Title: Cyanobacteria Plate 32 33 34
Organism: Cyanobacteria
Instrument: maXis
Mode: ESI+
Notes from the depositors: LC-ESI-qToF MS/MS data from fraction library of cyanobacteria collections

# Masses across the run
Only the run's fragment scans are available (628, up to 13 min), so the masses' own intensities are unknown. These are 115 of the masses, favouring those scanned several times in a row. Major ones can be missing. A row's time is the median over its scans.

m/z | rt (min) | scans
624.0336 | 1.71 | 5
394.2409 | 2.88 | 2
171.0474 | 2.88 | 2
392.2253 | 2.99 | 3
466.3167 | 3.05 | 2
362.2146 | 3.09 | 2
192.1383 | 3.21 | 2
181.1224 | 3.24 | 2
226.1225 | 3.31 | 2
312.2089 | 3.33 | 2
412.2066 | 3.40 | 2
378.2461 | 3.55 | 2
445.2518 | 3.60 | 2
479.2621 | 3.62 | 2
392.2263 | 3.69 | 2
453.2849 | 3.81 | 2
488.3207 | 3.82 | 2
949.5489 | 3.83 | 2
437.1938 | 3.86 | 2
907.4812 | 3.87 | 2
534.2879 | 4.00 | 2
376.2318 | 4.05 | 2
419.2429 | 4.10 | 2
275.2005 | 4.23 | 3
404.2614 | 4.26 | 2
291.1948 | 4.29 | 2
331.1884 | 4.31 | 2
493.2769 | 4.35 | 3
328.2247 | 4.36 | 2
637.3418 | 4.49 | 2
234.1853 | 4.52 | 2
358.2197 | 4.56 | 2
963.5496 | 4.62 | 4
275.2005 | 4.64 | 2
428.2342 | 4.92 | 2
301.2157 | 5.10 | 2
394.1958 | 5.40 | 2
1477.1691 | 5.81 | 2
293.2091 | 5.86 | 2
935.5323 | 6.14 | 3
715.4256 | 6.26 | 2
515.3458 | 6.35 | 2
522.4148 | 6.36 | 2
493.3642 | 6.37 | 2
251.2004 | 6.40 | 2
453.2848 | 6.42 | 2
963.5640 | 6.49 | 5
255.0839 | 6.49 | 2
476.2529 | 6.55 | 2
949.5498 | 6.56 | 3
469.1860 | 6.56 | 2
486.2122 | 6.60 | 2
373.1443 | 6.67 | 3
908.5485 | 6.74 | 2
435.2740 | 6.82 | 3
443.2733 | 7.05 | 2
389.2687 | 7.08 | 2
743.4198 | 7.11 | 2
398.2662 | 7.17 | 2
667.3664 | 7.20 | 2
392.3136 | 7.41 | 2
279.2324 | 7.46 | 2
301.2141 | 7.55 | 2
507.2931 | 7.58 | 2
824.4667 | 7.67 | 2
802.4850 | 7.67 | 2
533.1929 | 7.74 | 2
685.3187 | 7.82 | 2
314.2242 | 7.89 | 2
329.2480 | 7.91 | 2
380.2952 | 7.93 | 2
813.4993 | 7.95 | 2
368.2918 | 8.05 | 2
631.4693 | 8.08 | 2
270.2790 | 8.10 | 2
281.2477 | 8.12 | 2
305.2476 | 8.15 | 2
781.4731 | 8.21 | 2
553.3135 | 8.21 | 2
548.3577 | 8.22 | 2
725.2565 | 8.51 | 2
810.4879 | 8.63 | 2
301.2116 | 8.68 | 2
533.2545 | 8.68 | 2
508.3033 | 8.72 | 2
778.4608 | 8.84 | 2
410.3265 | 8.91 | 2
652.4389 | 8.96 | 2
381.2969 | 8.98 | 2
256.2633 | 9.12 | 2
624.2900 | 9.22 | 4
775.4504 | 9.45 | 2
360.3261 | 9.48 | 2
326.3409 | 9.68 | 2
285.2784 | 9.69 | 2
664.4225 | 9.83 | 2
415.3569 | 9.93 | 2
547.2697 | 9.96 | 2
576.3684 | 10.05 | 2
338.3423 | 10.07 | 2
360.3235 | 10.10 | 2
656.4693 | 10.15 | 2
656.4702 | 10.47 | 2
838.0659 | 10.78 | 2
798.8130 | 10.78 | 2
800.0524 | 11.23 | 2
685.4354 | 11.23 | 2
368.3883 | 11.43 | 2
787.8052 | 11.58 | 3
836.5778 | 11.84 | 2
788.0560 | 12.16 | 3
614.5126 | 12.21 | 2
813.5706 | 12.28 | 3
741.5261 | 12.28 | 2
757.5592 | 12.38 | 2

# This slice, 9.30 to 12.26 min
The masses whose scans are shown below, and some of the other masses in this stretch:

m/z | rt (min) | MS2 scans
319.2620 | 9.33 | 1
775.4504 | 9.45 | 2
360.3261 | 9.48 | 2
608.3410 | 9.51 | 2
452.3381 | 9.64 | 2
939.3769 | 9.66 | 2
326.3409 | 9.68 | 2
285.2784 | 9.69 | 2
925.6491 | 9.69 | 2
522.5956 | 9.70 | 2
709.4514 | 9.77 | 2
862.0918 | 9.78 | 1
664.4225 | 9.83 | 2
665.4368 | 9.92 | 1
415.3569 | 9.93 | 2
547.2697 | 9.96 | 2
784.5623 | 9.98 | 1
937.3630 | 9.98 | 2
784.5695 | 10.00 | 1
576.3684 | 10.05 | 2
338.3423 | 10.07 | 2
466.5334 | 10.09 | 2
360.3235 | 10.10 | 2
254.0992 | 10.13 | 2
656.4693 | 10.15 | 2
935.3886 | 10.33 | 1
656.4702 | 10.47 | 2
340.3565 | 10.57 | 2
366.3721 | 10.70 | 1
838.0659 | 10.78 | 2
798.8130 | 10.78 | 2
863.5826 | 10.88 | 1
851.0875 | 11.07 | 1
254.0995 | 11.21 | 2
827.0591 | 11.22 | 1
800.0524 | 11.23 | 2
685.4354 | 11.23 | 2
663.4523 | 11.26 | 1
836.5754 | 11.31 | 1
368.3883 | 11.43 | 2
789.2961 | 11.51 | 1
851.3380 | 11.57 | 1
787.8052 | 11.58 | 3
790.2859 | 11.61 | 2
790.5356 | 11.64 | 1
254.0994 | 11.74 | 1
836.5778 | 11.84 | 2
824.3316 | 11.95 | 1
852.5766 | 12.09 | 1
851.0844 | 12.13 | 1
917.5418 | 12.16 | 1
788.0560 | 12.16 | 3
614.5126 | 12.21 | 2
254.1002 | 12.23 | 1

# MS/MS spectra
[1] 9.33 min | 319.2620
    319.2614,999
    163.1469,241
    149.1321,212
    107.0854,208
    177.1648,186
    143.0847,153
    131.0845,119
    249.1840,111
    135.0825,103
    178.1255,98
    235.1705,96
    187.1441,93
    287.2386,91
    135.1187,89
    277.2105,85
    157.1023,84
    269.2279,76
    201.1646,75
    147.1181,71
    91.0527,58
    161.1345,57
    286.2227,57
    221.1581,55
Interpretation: Ion formula probably C21H35O2+.
Assigned peaks:
  m/z 319.2614 C21H35O2+ (precursor)
  m/z 287.2386 C20H31O+
  m/z 269.2279 C20H29+
  m/z 249.1840 C16H25O2+
  m/z 235.1705 C15H23O2+
  m/z 201.1646 C15H21+
  m/z 177.1648 C13H21+
  m/z 163.1469 C12H19+
  m/z 149.1321 C11H17+
  m/z 143.0847 C11H11+
  m/z 131.0845 C10H11+
  m/z 107.0854 C8H11+

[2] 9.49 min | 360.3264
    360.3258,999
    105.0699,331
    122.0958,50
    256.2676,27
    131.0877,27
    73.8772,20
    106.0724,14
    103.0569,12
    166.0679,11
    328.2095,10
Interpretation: Ion formula C24H42NO+; adduct and structure open. A better scan would help confirm this.
Assigned peaks:
  m/z 360.3258 C24H42NO+ (precursor)
  m/z 122.0958 C8H12N+
  m/z 105.0699 C8H9+

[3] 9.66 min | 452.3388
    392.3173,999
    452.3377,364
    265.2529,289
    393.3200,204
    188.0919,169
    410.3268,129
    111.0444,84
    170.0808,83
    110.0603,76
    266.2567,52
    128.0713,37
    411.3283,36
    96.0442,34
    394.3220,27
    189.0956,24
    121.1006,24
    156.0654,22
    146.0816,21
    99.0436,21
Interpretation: Ion formula probably C26H46NO5+.
Assigned peaks:
  m/z 452.3377 C26H46NO5+ (precursor)
  m/z 410.3268 C24H44NO4+
  m/z 392.3173 C24H42NO3+
  m/z 265.2529 C18H33O+
  m/z 188.0919 C8H14NO4+
  m/z 170.0808 C8H12NO3+
  m/z 111.0444 C6H7O2+
  m/z 110.0603 C6H8NO+

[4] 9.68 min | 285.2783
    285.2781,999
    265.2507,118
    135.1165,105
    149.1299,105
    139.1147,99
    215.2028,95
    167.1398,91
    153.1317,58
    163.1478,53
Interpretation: Likely formula C18H36O2 ([M+H]+, ion C18H37O2+).

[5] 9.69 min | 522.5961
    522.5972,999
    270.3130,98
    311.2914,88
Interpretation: Ion formula probably C36H76N+. A better scan would help confirm this.

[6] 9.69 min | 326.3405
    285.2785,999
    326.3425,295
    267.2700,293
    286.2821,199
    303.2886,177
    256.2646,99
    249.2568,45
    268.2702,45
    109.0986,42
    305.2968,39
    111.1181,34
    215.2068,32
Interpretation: Ion formula C21H44NO+; adduct and structure open. A better scan would help confirm this. Some main peaks are unassigned, so the spectrum may be mixed.

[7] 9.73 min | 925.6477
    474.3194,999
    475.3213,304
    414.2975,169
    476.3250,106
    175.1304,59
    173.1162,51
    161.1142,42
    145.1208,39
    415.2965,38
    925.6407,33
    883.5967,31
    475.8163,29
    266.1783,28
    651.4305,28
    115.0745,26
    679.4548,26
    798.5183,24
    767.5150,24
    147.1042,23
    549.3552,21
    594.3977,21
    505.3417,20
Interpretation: Ion formula probably C52H90N2NaO10+.
Assigned peaks:
  m/z 925.6407 C52H90N2NaO10+ (precursor)
  m/z 173.1162 C9H17O3+

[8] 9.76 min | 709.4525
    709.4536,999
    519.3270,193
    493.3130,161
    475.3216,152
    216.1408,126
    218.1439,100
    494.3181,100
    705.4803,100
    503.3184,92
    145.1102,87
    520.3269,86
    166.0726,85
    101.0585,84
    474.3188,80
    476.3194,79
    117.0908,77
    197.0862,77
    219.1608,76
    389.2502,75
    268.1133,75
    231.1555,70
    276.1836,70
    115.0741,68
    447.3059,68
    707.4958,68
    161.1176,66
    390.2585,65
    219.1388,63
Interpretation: By mass alone: 161.1176 C8H17O3+.

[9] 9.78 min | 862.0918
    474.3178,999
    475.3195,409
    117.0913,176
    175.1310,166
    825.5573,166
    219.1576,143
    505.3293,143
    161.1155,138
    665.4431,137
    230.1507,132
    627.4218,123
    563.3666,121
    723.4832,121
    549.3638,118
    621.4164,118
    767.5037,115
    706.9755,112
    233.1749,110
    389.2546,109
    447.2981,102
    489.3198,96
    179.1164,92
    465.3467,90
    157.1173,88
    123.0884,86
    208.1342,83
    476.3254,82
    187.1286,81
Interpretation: By mass alone: 117.0913 C6H13O2+.

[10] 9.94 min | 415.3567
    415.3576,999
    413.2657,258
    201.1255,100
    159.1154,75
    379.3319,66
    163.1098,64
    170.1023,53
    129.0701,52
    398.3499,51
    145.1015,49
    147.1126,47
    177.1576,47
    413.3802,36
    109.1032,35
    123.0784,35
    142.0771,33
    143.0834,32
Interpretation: Ion formula C28H47O2+; adduct and structure open. A better scan would help confirm this.

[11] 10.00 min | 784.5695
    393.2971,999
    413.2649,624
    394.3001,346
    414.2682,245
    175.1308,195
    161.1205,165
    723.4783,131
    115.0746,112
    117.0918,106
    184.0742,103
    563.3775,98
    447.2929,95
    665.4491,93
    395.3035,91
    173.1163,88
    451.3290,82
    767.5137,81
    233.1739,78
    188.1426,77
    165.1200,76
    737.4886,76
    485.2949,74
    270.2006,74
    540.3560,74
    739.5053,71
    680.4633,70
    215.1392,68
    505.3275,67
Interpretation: By mass alone: 117.0918 C6H13O2+.

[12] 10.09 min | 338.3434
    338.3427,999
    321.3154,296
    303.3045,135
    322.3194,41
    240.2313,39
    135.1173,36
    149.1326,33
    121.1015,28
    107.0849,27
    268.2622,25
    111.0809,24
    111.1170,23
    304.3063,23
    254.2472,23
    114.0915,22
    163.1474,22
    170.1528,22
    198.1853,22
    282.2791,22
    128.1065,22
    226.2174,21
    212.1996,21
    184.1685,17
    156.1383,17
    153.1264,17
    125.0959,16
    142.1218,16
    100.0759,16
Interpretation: [M+H]+ of FA 22:1 amide, C22H43NO.
Assigned peaks:
  m/z 338.3427 C22H44NO+ (precursor)
  m/z 321.3154 C22H41O+
  m/z 303.3045 C22H39+
  m/z 282.2791 C18H36NO+
  m/z 268.2622 C17H34NO+
  m/z 254.2472 C16H32NO+
  m/z 240.2313 C15H30NO+
  m/z 226.2174 C14H28NO+
  m/z 212.1996 C13H26NO+
  m/z 198.1853 C12H24NO+
  m/z 184.1685 C11H22NO+
  m/z 170.1528 C10H20NO+
  m/z 163.1474 C12H19+
  m/z 156.1383 C9H18NO+
  m/z 153.1264 C10H17O+
  m/z 149.1326 C11H17+
  m/z 142.1218 C8H16NO+
  m/z 135.1173 C10H15+
  m/z 128.1065 C7H14NO+
  m/z 125.0959 C8H13O+
  m/z 121.1015 C9H13+
  m/z 114.0915 C6H12NO+
  m/z 111.1170 C8H15+
  m/z 111.0809 C7H11O+
  m/z 107.0849 C8H11+
  m/z 100.0759 C5H10NO+

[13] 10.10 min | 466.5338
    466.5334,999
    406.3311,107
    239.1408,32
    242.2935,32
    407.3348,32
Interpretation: Ion formula probably C32H68N+. A better scan would help confirm this.

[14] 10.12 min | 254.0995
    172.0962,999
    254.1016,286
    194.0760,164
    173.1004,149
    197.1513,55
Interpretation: Tentatively 2-[acetyl(2-acetyloxyethyl)amino]ethyl acetate, CC(=O)OCCN(CCOC(C)=O)C(C)=O or a related isomer (C10H17NO5, [M+Na]+). Class: Carboxylic acids and derivatives.
Assigned peaks:
  m/z 254.1016 C10H17NNaO5+ (precursor)
  m/z 172.0962 C8H14NO3+
Ranked candidates for C10H17NO5 [M+Na]+:
  2-[acetyl(2-acetyloxyethyl)amino]ethyl acetate, CC(=O)OCCN(CCOC(C)=O)C(C)=O 28%
  other 72%

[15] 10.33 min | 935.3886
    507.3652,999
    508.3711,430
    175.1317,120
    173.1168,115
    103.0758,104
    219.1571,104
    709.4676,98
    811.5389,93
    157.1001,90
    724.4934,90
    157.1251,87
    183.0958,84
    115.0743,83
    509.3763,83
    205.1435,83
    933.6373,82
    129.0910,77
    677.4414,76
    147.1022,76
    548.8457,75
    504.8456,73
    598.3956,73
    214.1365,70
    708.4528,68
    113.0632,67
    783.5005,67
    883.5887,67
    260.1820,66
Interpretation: Ion formula probably C44H64NaO20+.
Assigned peaks:
  m/z 205.1435 C10H21O4+
  m/z 175.1317 C9H19O3+
  m/z 173.1168 C9H17O3+
  m/z 157.1001 C12H13+
  m/z 147.1022 C7H15O3+
  m/z 129.0910 C7H13O2+
  m/z 115.0743 C6H11O2+
  m/z 103.0758 C5H11O2+

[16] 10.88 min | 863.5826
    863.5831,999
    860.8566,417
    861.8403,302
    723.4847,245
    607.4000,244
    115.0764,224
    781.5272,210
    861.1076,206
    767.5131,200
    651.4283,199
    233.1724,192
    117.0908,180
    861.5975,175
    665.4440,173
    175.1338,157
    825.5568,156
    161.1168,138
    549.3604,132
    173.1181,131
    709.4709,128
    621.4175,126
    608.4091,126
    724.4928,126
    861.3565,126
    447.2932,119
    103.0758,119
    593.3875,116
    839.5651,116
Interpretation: By mass alone: 103.0758 C5H11O2+.

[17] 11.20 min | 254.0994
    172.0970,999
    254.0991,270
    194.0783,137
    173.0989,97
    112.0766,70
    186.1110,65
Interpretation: Likely formula C10H17NO5 ([M+Na]+, ion C10H17NNaO5+). Class: Carboxylic acids and derivatives.
Assigned peaks:
  m/z 254.0991 C10H17NNaO5+ (precursor)
  m/z 194.0783 C8H13NNaO3+
  m/z 172.0970 C8H14NO3+
  m/z 112.0766 C6H10NO+
Ranked candidates for C10H17NO5 [M+Na]+:
  2-[acetyl(2-acetyloxyethyl)amino]ethyl acetate, CC(=O)OCCN(CCOC(C)=O)C(C)=O 42%
  (2-acetamido-3-acetyloxybutyl) acetate, CC(=O)NC(COC(C)=O)C(C)OC(C)=O 4%
  CC(=O)OCC(COC(C)=O)N(C)C(C)=O (in silico) 3%
  other 51%

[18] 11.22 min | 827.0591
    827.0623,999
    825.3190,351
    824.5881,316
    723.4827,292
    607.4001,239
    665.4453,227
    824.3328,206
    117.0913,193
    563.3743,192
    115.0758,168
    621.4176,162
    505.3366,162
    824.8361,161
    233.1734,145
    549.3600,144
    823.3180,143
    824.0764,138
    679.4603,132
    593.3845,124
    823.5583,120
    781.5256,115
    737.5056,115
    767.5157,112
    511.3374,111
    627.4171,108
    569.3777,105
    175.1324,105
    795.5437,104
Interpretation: By mass alone: 117.0913 C6H13O2+, 115.0758 C6H11O2+.

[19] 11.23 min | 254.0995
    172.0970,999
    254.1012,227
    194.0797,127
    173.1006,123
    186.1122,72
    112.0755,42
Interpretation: Likely formula C10H17NO5 ([M+Na]+, ion C10H17NNaO5+). Class: Carboxylic acids and derivatives.
Assigned peaks:
  m/z 254.1012 C10H17NNaO5+ (precursor)
  m/z 194.0797 C8H13NNaO3+
  m/z 186.1122 C9H16NO3+
  m/z 172.0970 C8H14NO3+
  m/z 112.0755 C6H10NO+
Ranked candidates for C10H17NO5 [M+Na]+:
  2-[acetyl(2-acetyloxyethyl)amino]ethyl acetate, CC(=O)OCCN(CCOC(C)=O)C(C)=O 42%
  (2-acetamido-3-acetyloxybutyl) acetate, CC(=O)NC(COC(C)=O)C(C)OC(C)=O 4%
  CC(=O)OCC(COC(C)=O)N(C)C(C)=O (in silico) 3%
  other 51%

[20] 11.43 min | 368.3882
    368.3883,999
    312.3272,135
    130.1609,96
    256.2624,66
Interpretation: Ion formula C24H50NO+; adduct and structure open.
Assigned peaks:
  m/z 368.3883 C24H50NO+ (precursor)
  m/z 312.3272 C20H42NO+
  m/z 256.2624 C16H34NO+

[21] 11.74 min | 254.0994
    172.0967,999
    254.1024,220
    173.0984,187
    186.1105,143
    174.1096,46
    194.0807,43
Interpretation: Likely formula C10H17NO5 ([M+Na]+, ion C10H17NNaO5+). Class: Carboxylic acids and derivatives.
Assigned peaks:
  m/z 254.1024 C10H17NNaO5+ (precursor)
  m/z 194.0807 C10H12NO3+
  m/z 172.0967 C8H14NO3+
Ranked candidates for C10H17NO5 [M+Na]+:
  2-[acetyl(2-acetyloxyethyl)amino]ethyl acetate, CC(=O)OCCN(CCOC(C)=O)C(C)=O 42%
  (2-acetamido-3-acetyloxybutyl) acetate, CC(=O)NC(COC(C)=O)C(C)OC(C)=O 4%
  CC(=O)OCC(COC(C)=O)N(C)C(C)=O (in silico) 3%
  other 51%

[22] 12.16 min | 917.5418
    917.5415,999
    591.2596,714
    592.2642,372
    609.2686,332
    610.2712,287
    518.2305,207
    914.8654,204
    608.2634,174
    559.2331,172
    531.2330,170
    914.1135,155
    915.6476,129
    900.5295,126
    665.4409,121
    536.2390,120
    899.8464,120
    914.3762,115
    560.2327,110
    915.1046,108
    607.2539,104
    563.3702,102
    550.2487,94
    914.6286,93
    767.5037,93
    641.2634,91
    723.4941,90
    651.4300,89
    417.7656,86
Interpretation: Ion formula probably C55H73N4O8+. This spectrum alone may not be enough to confirm it.
Assigned peaks:
  m/z 917.5415 C55H73N4O8+ (precursor)
  m/z 641.2634 C35H37N4O8+
  m/z 609.2686 C35H37N4O6+
  m/z 608.2634 C37H38NO7+
  m/z 607.2539 C35H35N4O6+
  m/z 592.2642 C32H38N3O8+
  m/z 591.2596 C35H35N4O5+
  m/z 560.2327 C35H32N2O5+•
  m/z 536.2390 C29H34N3O7+
  m/z 531.2330 C30H33N3O6+•

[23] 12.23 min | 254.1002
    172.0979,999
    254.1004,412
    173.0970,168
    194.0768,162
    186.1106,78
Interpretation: Likely formula C10H17NO5 ([M+Na]+, ion C10H17NNaO5+). Class: Carboxylic acids and derivatives.
Assigned peaks:
  m/z 254.1004 C10H17NNaO5+ (precursor)
  m/z 172.0979 C8H14NO3+
Ranked candidates for C10H17NO5 [M+Na]+:
  2-[acetyl(2-acetyloxyethyl)amino]ethyl acetate, CC(=O)OCCN(CCOC(C)=O)C(C)=O 42%
  (2-acetamido-3-acetyloxybutyl) acetate, CC(=O)NC(COC(C)=O)C(C)OC(C)=O 4%
  CC(=O)OCC(COC(C)=O)N(C)C(C)=O (in silico) 3%
  other 51%

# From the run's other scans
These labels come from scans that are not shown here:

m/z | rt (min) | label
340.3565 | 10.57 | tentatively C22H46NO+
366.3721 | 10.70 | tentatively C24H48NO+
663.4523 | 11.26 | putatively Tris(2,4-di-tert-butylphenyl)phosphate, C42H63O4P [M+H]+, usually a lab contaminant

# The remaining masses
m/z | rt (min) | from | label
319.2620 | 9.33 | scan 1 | tentatively C21H35O2+
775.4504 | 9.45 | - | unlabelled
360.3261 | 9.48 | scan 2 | probably C24H42NO+
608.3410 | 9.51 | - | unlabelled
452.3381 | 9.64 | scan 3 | tentatively C26H46NO5+
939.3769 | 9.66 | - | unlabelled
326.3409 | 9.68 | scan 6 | probably C21H44NO+ (the spectrum may be mixed)
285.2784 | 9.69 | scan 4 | probably C18H36O2 [M+H]+
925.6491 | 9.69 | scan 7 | tentatively C52H90N2NaO10+
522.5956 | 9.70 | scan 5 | tentatively C36H76N+
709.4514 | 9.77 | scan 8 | unlabelled
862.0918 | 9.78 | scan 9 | unlabelled
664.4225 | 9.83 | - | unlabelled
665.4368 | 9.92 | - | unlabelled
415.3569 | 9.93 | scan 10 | probably C28H47O2+
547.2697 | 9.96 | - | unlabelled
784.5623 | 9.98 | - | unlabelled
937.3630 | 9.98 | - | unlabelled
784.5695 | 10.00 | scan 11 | unlabelled
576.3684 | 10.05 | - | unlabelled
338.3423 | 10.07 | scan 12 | FA 22:1 amide, C22H43NO [M+H]+, usually a lab contaminant
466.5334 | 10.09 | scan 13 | tentatively C32H68N+
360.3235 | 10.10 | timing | probably [M+Na]+ of the molecule that gives 338.3423 (FA 22:1 amide), usually a lab contaminant
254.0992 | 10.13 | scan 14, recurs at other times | tentatively 2-[acetyl(2-acetyloxyethyl)amino]ethyl acetate or an isomer, C10H17NO5 [M+Na]+, usually a lab contaminant (perhaps background, or a peak's tail)
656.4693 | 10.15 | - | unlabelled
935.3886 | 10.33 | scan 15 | tentatively C44H64NaO20+
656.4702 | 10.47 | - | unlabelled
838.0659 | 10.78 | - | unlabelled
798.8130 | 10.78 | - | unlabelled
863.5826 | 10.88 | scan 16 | unlabelled
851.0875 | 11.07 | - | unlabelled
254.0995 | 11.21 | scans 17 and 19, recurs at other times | probably C10H17NO5 [M+Na]+ (perhaps background, or a peak's tail)
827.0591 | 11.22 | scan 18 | unlabelled
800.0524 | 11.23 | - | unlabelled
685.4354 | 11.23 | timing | probably [M+Na]+ of the molecule that gives 663.4523 (putatively Tris(2,4-di-tert-butylphenyl)phosphate), usually a lab contaminant
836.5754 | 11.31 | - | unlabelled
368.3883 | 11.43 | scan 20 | C24H50NO+
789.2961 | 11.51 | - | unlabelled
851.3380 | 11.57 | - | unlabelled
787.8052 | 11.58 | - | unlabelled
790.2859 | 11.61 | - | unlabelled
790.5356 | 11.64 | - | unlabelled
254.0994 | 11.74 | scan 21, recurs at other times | probably C10H17NO5 [M+Na]+ (perhaps background, or a peak's tail)
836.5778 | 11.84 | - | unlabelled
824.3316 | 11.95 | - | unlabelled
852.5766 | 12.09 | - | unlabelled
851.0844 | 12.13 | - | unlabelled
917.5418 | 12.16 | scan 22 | tentatively C55H73N4O8+
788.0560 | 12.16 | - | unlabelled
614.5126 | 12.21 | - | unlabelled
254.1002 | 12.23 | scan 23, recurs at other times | probably C10H17NO5 [M+Na]+ (perhaps background, or a peak's tail)

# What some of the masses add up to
- At 10.07 min, 2 masses probably come from one molecule, FA 22:1 amide (C22H43NO), usually a lab contaminant: 338.3423 [M+H]+ and 360.3235 [M+Na]+.
- At 11.26 min, 2 masses probably come from one molecule, putatively Tris(2,4-di-tert-butylphenyl)phosphate (C42H63O4P), usually a lab contaminant: 663.4523 [M+H]+ and 685.4354 [M+Na]+.